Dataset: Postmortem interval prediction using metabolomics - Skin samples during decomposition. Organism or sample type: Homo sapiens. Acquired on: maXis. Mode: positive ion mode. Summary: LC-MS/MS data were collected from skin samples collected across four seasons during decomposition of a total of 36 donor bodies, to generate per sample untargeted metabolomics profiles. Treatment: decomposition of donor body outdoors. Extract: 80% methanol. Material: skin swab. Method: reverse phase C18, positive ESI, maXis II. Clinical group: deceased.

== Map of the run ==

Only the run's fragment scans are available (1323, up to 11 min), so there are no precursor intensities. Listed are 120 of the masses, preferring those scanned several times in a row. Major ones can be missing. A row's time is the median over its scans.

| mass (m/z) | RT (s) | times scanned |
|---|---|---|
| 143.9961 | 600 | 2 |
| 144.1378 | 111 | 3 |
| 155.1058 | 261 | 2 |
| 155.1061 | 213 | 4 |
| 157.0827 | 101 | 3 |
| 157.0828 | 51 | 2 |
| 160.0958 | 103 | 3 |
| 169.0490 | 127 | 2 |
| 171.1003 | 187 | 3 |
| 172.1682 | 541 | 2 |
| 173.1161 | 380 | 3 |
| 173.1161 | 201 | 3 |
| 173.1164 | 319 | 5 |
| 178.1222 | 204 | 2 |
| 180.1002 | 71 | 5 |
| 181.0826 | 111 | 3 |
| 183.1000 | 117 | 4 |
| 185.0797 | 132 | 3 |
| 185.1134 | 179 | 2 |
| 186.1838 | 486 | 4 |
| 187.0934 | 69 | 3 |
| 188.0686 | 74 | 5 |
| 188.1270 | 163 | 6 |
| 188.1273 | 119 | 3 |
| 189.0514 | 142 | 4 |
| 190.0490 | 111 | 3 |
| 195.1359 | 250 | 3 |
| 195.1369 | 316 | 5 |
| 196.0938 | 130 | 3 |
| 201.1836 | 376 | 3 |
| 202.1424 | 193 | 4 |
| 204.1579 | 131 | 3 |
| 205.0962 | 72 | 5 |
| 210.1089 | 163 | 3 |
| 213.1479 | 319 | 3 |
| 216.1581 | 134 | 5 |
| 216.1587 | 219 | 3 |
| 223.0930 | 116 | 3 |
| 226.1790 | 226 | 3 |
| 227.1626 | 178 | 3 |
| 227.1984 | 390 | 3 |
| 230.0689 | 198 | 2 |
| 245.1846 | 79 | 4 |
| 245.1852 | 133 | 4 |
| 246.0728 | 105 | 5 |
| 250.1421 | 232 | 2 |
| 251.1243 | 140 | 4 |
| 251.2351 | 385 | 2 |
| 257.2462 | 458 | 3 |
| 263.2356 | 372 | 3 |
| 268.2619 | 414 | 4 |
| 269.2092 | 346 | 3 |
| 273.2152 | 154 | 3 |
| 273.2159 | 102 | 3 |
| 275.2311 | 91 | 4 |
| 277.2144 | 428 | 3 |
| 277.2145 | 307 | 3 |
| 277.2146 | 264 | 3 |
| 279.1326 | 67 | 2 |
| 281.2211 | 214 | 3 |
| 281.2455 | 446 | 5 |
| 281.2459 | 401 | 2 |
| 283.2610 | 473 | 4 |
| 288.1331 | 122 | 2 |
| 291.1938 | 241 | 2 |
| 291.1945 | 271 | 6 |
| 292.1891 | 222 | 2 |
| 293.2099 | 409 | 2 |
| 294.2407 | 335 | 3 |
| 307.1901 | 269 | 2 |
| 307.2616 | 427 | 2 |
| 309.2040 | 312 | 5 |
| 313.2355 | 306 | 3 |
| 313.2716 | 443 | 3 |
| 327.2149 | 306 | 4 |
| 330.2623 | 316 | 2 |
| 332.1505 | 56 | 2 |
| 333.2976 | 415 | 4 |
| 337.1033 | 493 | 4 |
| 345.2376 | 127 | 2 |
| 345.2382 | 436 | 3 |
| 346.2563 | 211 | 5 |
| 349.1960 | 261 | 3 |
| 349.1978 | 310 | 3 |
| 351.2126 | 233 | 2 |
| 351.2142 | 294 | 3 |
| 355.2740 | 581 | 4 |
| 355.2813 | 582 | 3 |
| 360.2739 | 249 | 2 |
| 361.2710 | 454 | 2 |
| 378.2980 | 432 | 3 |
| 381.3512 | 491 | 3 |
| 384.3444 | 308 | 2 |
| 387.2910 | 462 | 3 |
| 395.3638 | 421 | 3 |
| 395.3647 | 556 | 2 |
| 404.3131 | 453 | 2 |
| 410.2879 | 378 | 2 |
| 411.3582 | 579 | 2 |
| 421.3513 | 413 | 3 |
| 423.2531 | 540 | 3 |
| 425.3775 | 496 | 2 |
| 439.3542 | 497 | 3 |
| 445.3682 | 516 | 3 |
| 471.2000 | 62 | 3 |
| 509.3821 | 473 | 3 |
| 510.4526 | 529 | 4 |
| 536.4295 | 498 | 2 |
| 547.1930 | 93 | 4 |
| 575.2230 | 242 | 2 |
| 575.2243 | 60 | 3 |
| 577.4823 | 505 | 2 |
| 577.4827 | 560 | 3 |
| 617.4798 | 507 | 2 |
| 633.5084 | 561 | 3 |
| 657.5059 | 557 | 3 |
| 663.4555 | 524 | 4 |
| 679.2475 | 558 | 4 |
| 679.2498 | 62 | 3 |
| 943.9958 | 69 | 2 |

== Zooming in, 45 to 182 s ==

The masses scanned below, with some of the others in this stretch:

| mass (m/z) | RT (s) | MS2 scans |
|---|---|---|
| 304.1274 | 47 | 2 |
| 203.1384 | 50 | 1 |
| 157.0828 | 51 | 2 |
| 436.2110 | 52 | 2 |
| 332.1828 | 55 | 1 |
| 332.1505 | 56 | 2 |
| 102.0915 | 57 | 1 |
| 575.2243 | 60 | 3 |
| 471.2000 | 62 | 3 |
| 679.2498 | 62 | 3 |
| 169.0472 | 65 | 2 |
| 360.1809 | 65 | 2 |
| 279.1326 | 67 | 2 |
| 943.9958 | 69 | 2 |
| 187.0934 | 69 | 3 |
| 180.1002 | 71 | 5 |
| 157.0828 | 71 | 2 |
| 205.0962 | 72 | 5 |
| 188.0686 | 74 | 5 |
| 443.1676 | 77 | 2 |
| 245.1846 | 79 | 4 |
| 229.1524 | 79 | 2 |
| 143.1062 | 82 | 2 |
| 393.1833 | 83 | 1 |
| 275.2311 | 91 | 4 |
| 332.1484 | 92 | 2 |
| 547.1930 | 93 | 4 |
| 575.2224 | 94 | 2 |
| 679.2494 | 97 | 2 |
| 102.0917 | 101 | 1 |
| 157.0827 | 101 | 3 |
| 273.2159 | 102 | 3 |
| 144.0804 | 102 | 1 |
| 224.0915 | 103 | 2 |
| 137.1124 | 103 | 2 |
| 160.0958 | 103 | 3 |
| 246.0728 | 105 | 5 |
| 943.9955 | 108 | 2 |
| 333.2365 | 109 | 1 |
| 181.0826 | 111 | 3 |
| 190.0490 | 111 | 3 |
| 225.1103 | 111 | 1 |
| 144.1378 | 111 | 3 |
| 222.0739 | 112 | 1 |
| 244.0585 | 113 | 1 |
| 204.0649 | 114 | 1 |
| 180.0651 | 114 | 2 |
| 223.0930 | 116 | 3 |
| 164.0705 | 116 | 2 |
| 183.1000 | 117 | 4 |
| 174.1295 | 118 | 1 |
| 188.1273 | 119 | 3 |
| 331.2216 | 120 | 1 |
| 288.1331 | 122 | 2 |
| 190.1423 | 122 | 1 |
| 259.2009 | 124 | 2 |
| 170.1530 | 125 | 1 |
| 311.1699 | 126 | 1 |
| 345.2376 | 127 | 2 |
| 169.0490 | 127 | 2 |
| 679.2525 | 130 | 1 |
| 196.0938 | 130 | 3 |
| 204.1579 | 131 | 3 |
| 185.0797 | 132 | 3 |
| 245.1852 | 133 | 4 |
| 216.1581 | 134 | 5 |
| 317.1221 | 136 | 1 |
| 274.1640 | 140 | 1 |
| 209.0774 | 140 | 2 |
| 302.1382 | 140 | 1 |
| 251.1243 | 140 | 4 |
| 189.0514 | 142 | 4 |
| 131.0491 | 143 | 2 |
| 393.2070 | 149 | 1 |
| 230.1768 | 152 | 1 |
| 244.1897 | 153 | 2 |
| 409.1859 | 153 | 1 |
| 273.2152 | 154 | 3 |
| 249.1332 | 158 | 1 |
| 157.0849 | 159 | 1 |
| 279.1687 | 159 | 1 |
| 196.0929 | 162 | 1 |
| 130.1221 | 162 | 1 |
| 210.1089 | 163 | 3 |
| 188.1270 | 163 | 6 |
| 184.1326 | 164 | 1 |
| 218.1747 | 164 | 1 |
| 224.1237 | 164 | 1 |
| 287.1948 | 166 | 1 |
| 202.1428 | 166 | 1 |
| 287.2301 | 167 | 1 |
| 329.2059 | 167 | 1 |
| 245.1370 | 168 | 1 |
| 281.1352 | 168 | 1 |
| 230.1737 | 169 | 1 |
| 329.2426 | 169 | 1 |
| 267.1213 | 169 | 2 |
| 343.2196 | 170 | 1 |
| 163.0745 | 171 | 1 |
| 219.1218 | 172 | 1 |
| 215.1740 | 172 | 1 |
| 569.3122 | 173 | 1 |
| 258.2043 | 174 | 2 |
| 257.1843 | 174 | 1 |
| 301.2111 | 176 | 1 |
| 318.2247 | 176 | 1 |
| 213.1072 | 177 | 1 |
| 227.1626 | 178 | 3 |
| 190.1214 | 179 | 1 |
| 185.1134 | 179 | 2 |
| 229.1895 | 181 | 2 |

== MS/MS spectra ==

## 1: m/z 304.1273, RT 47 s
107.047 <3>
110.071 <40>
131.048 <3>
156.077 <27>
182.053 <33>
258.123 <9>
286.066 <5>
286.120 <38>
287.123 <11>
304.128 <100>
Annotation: C15H18N3O4+; most likely C15H17N3O4 as [M+H]+. No structure assigned. (p = 0.96). Class: Carboxylic acids and derivatives.
Possible structures for C15H17N3O4 [M+H]+ (probability):
- 17% O=C(CC(O)c1ccccc1)NC(Cc1cnc[nH]1)C(=O)O (in silico)
- 83% none of these

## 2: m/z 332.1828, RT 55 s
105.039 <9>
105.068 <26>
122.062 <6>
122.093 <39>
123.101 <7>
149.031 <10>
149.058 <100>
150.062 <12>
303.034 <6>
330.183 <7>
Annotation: Tentative composition C17H27NNaO4+. This ion alone may not settle the call. (p = 0.72)

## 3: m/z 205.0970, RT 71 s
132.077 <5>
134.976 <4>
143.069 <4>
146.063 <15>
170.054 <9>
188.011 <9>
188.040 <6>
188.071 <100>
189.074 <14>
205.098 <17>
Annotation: Best structure, with high confidence: Tryptophan, NC(Cc1c[nH]c2ccccc12)C(=O)O (C11H12N2O2, [M+H]+). (p = 0.93). Class: Indoles and derivatives.
Possible structures for C11H12N2O2 [M+H]+ (probability):
- 93% Tryptophan, NC(Cc1c[nH]c2ccccc12)C(=O)O
- 7% none of these

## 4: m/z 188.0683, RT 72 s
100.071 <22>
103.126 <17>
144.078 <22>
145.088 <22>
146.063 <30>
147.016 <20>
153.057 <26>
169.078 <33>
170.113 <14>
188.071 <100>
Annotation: Appears at about the same time as scan 3, and the two masses fit one molecule, C11H12N2O2, as [M+H]+ there and [M+H-NH3]+ here. So this ion is probably C11H10NO2+.

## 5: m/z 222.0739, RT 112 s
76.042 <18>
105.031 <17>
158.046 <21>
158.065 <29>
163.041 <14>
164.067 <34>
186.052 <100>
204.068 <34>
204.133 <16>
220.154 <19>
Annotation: Tentative composition C11H12NO4+. This ion alone may not settle the call. Much of the strong signal is not assigned to this ion.

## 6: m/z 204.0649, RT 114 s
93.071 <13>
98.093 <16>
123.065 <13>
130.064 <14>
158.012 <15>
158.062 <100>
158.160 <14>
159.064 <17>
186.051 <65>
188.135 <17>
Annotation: C11H10NO3+; most likely C11H9NO3 as [M+H]+. No structure assigned.

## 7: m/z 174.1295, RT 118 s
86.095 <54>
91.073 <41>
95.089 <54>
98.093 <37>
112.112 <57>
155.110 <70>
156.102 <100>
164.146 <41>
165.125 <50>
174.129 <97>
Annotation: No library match. Formula: undetermined. Small ions: 112.112 C7H14N+, 86.095 C5H12N+. Often a marker: 86.095 (leucine or isoleucine immonium); isomers are possible.

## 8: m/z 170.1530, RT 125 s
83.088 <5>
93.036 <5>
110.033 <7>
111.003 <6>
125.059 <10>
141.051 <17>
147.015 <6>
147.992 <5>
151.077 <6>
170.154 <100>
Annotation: Tentative composition C10H20NO+. This ion alone may not settle the call.

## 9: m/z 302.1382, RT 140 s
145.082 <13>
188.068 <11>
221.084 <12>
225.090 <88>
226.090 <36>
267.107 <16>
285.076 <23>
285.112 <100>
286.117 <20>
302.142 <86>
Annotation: Tentative composition C17H20NO4+. (p = 0.81)

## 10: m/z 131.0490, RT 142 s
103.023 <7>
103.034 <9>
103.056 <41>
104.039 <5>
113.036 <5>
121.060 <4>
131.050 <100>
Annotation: The ion is C9H7O+. (p = 0.99).
Possible structures for C9H8O2 [M+H-H2O]+ (probability):
- 29% Cinnamic acid, O=C(O)C=Cc1ccccc1
- 71% none of these

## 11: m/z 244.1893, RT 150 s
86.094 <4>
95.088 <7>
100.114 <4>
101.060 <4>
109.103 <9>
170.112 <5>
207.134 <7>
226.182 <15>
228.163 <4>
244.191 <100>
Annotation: Assigned product ions: 226.182 C13H24NO2+, 109.103 C8H13+. Tentative composition C13H26NO3+.

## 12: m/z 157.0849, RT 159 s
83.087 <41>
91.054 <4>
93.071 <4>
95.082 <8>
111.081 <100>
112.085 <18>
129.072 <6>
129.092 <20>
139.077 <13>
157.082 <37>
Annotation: The ion is C8H13O3+. This scan alone may not settle the call. (p = 0.98).
Possible structures (probability):
- 12% Suberic acid, O=C(O)CCCCCCC(=O)O as [M+H-H2O]+
- 6% 3,3,5-trimethyloxane-2,6-dione, CC1CC(C)(C)C(=O)OC1=O as [M+H]+
- 4% 3,3,5,5-tetramethyloxolane-2,4-dione, CC1(C)OC(=O)C(C)(C)C1=O as [M+H]+
- 78% none of these

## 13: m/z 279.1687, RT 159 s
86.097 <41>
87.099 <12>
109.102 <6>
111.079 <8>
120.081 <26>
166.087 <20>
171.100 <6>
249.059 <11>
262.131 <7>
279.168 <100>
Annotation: Assigned ions: 166.087 C9H12NO2+, 120.081 C8H10N+, 86.097 C5H12N+. C15H23N2O3+; most likely C15H22N2O3 as [M+H]+. No structure assigned. (p = 0.78) Class: Carboxylic acids and derivatives.

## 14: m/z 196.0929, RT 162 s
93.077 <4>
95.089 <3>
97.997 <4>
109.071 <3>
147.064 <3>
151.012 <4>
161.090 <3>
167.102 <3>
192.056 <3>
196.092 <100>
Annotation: Tentative composition C8H15NNaO3+. This ion alone may not settle the call.

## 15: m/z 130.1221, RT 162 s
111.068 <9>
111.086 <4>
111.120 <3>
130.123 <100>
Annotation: Tentative composition C7H16NO+.

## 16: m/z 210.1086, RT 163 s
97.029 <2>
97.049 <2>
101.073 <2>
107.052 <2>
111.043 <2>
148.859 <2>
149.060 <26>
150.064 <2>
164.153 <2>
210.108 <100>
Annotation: Tentative composition C9H17NNaO3+. This ion alone may not settle the call.

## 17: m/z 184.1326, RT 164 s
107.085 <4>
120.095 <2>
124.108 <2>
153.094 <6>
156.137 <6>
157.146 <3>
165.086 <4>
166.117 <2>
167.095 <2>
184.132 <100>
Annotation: Fragment formulas: 156.137 C9H18NO+, 107.085 C8H11+. Tentative composition C10H18NO2+.

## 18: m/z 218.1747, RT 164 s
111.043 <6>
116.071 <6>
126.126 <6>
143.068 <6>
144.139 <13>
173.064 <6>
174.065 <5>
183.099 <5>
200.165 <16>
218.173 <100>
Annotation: Tentative composition C11H24NO3+.

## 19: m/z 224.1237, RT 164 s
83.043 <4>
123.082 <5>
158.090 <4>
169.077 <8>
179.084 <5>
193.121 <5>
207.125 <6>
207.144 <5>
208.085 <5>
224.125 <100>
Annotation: Tentative composition C10H19NNaO3+. This ion alone may not settle the call.

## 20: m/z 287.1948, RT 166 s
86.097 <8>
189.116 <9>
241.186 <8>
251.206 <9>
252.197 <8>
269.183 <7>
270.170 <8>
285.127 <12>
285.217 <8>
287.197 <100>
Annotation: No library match. Formula: undetermined. Losses from the precursor: NH3 to 270.170. Small ions: 86.097 C5H12N+. Often a marker: 86.097 (leucine or isoleucine immonium); isomers are possible.

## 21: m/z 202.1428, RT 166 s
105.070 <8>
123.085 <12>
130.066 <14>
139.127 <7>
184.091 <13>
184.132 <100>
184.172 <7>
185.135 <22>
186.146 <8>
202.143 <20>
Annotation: Tentative composition C10H20NO3+. (p = 0.80)

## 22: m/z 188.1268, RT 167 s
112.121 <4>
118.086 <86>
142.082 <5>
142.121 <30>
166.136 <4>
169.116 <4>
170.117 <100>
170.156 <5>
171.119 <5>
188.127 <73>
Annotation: C9H18NO3+; most likely C9H17NO3 as [M+H]+. No structure assigned. (p = 0.92) Class: Carboxylic acids and derivatives. This scan alone may not settle the call.

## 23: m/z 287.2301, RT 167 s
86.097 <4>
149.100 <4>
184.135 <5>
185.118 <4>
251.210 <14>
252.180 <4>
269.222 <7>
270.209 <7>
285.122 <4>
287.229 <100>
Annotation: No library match. Tentative formulas, best first: C15H31N2O3+, score 0.60. The first would be C15H30N2O3 as [M+H]+. Losses from the precursor: H2O to 269.222, 2 H2O to 251.210. Small ions: 86.097 C5H12N+. Often a marker: 86.097 (leucine or isoleucine immonium); isomers are possible.

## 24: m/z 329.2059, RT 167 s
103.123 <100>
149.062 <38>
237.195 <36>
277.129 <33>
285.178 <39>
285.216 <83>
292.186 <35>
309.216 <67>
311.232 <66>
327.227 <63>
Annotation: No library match. Formula: undetermined. Losses from the precursor: CO2 to 285.216. Small ions: 103.123 C5H15N2+.

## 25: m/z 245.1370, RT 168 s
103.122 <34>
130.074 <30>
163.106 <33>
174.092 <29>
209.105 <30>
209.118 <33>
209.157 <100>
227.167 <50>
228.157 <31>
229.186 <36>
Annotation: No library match. Formula: undetermined. Losses from the precursor: 2 H2O to 209.118. Small ions: 103.122 C5H15N2+.

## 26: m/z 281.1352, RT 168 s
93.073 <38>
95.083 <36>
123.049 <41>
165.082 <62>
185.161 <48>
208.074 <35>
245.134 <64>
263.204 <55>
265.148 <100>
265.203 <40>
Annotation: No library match. Formula: undetermined.

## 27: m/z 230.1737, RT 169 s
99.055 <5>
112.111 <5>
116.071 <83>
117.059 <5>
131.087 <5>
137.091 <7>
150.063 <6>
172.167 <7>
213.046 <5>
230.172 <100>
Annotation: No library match. Tentative formulas, best first: C12H24NO3+, score 0.16. Small ions: 116.071 C5H10NO2+, 112.111 C7H14N+.

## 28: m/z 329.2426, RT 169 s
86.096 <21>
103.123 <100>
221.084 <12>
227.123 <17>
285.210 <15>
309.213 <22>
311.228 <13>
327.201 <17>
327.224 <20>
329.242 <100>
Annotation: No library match. Formula: undetermined. Small ions: 103.123 C5H15N2+, 86.096 C5H12N+. Often a marker: 86.096 (leucine or isoleucine immonium); isomers are possible.

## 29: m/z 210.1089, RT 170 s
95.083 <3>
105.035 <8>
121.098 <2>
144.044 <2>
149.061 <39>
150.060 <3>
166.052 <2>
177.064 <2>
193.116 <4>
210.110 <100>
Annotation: Elutes with scan 22, and together they fit one molecule, C9H17NO3, as [M+H]+ there and [M+Na]+ here. So this ion is probably C9H17NNaO3+.

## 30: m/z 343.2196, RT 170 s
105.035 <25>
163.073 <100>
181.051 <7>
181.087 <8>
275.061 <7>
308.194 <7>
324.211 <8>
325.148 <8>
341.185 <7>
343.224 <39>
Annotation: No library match. Tentative formulas, best first: C17H31N2O5+, score 0.17.

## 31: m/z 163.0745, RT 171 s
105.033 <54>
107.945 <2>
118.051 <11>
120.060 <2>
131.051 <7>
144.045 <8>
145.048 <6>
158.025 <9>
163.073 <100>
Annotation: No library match. Tentative formulas, best first: C10H11O2+, score 0.79. Assuming C10H11O2+: fragments: 131.051 C9H7O+, 105.033 C7H5O+.

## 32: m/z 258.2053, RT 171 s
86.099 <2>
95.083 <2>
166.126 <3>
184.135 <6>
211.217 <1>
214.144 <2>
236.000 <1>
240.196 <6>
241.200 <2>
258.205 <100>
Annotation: Tentative composition C14H28NO3+. This scan alone may not settle the call.

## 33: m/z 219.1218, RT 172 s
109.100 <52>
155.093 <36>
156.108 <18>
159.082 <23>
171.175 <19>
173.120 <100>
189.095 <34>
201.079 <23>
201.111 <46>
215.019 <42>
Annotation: Tentative composition C10H19O5+.

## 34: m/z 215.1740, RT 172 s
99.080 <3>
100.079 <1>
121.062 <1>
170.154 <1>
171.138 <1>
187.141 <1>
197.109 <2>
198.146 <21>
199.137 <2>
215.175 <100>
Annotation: Tentative composition C11H23N2O2+.

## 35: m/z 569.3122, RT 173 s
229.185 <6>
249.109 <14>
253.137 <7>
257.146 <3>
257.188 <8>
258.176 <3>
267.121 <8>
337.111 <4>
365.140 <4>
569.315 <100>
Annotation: The ion is C24H50NaO13+. This ion alone may not settle the call.

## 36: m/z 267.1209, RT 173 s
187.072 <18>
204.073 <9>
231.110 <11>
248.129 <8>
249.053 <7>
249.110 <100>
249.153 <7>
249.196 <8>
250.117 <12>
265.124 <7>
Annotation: Tentative composition C15H15N4O+. This scan alone may not settle the call.

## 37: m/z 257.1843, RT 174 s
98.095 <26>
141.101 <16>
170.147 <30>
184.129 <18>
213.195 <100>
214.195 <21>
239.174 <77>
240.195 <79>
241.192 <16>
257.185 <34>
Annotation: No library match. Formula: undetermined. Losses from the precursor: H2O to 239.174, CO2 to 213.195. Small ions: 98.095 C6H12N+.

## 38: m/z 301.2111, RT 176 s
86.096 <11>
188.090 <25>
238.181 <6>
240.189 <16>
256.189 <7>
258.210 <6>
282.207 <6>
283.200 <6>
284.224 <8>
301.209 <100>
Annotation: Tentative composition C15H29N2O4+. This spectrum alone may not be enough to confirm it.

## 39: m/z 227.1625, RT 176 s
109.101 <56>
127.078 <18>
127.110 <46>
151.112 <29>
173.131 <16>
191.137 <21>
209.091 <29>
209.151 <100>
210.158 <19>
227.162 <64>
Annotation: Assigned ions: 173.131 C13H17+, 151.112 C10H15O+, 127.110 C8H15O+, 109.101 C8H13+. Tentative composition C13H23O3+.

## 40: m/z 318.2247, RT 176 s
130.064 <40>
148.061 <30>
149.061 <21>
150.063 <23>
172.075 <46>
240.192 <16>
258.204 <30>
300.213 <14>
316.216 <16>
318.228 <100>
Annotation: Tentative composition C16H32NO5+. This scan alone may not settle the call.

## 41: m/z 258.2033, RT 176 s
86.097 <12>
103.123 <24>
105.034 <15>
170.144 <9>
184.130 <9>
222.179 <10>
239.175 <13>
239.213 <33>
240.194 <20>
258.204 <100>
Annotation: Tentative composition C14H28NO3+. This scan alone may not settle the call.

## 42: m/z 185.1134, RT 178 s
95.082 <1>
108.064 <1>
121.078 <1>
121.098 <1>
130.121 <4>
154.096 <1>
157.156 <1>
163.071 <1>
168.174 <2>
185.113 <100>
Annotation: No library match. Formula: undetermined. Losses from the precursor: CH2O2 + H2O to 121.098.

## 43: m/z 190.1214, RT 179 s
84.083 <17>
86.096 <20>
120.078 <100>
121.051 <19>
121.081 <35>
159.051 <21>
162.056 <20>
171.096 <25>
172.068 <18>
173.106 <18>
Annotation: The ion is C12H16NO+. This scan alone may not settle the call.

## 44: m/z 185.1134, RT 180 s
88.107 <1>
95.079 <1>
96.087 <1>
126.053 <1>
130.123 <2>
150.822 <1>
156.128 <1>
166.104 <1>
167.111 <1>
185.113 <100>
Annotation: Tentative composition C8H18NaO3+. This ion alone may not settle the call.

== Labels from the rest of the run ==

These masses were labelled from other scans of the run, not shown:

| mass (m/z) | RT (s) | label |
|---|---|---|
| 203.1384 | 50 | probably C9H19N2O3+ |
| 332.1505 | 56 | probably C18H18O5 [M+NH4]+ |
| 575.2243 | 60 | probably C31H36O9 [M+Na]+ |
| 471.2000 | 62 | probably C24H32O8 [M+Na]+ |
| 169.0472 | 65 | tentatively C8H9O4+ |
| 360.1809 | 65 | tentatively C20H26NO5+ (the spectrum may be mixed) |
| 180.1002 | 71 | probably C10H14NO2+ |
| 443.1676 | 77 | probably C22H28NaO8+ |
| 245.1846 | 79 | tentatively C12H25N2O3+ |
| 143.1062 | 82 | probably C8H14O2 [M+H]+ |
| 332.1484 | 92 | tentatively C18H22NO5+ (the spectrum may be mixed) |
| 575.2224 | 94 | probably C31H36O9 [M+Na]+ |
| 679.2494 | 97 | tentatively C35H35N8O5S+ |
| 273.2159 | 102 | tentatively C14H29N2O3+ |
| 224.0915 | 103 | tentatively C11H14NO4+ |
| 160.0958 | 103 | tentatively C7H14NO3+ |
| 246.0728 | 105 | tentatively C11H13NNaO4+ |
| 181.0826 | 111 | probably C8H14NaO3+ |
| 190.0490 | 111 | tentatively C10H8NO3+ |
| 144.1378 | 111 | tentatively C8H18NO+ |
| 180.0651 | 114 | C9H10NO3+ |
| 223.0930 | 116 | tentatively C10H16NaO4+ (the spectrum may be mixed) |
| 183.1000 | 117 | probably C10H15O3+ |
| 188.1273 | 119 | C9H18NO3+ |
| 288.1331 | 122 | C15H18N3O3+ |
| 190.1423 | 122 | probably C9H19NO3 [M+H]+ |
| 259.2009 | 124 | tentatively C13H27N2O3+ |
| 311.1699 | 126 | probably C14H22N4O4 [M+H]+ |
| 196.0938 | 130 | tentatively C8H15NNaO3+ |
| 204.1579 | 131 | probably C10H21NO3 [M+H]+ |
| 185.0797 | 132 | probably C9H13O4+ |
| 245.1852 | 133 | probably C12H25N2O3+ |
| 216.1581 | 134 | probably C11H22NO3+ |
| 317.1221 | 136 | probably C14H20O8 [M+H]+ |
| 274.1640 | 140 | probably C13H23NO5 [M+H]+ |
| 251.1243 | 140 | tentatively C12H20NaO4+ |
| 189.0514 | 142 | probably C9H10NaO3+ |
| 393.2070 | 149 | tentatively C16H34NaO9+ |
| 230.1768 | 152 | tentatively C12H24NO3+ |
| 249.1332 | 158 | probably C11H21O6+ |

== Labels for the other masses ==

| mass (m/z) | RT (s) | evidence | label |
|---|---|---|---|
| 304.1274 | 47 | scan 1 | probably C15H17N3O4 [M+H]+ |
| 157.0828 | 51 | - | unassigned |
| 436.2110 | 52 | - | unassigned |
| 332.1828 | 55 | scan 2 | tentatively C17H27NNaO4+ |
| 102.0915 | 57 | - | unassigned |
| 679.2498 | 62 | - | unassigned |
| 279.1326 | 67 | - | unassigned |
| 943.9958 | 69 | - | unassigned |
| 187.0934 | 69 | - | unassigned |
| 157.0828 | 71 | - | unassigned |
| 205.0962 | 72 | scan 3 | Tryptophan, C11H12N2O2 [M+H]+ |
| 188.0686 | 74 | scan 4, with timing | probably [M+H-NH3]+ of the molecule that gives 205.0962 (Tryptophan) |
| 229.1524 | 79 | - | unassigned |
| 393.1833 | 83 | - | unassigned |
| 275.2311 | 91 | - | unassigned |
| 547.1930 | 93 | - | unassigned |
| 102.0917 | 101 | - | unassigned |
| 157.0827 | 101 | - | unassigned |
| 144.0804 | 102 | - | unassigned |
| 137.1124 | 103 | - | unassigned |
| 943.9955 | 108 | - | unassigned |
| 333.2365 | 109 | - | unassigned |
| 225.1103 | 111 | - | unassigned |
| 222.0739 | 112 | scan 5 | tentatively C11H12NO4+ (the spectrum may be mixed) |
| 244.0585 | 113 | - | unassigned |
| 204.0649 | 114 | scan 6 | probably C11H9NO3 [M+H]+ |
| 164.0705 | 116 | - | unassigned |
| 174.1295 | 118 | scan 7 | unassigned |
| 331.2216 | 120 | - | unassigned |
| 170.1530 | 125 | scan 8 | tentatively C10H20NO+ |
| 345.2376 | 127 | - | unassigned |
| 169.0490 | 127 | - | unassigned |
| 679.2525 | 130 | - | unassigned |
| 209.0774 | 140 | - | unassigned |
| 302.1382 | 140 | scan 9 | tentatively C17H20NO4+ |
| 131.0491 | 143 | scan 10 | C9H7O+ |
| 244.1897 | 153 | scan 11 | tentatively C13H26NO3+ |
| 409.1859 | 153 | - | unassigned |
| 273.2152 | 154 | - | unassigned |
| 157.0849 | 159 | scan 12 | probably C8H13O3+ |
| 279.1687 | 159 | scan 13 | probably C15H22N2O3 [M+H]+ |
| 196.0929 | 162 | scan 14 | tentatively C8H15NNaO3+ |
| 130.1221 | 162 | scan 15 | tentatively C7H16NO+ |
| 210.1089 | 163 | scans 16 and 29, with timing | probably [M+Na]+ of the molecule that gives 188.1270 (C9H17NO3) |
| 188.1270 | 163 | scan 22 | probably C9H17NO3 [M+H]+ |
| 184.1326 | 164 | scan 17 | tentatively C10H18NO2+ |
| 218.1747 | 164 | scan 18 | tentatively C11H24NO3+ |
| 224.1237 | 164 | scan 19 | tentatively C10H19NNaO3+ |
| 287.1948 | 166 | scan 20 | unassigned |
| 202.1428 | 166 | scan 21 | tentatively C10H20NO3+ |
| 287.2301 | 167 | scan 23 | unassigned |
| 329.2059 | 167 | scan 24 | unassigned |
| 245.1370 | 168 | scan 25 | unassigned |
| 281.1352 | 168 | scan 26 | unassigned |
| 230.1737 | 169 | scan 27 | unassigned |
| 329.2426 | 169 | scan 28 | unassigned |
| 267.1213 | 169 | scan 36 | tentatively C15H15N4O+ |
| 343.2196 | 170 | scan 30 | unassigned |
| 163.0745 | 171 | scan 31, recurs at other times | unassigned (perhaps background, or a peak's tail) |
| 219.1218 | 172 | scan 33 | tentatively C10H19O5+ |
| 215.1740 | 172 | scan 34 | tentatively C11H23N2O2+ |
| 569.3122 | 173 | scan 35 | probably C24H50NaO13+ |
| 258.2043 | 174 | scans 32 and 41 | tentatively C14H28NO3+ |
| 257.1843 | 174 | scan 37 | unassigned |
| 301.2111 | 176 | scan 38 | tentatively C15H29N2O4+ |
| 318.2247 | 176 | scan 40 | tentatively C16H32NO5+ |
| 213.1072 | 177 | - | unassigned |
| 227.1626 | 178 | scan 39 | tentatively C13H23O3+ |
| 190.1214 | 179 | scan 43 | probably C12H16NO+ |
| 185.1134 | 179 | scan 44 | tentatively C8H18NaO3+ |
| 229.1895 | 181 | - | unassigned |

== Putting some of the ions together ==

- At 72 s, 2 masses probably come from one molecule, Tryptophan (C11H12N2O2): 205.0962 [M+H]+ and 188.0686 [M+H-NH3]+.
- At 163 s, 2 masses probably come from one molecule, C9H17NO3: 188.1270 [M+H]+ and 210.1089 [M+Na]+.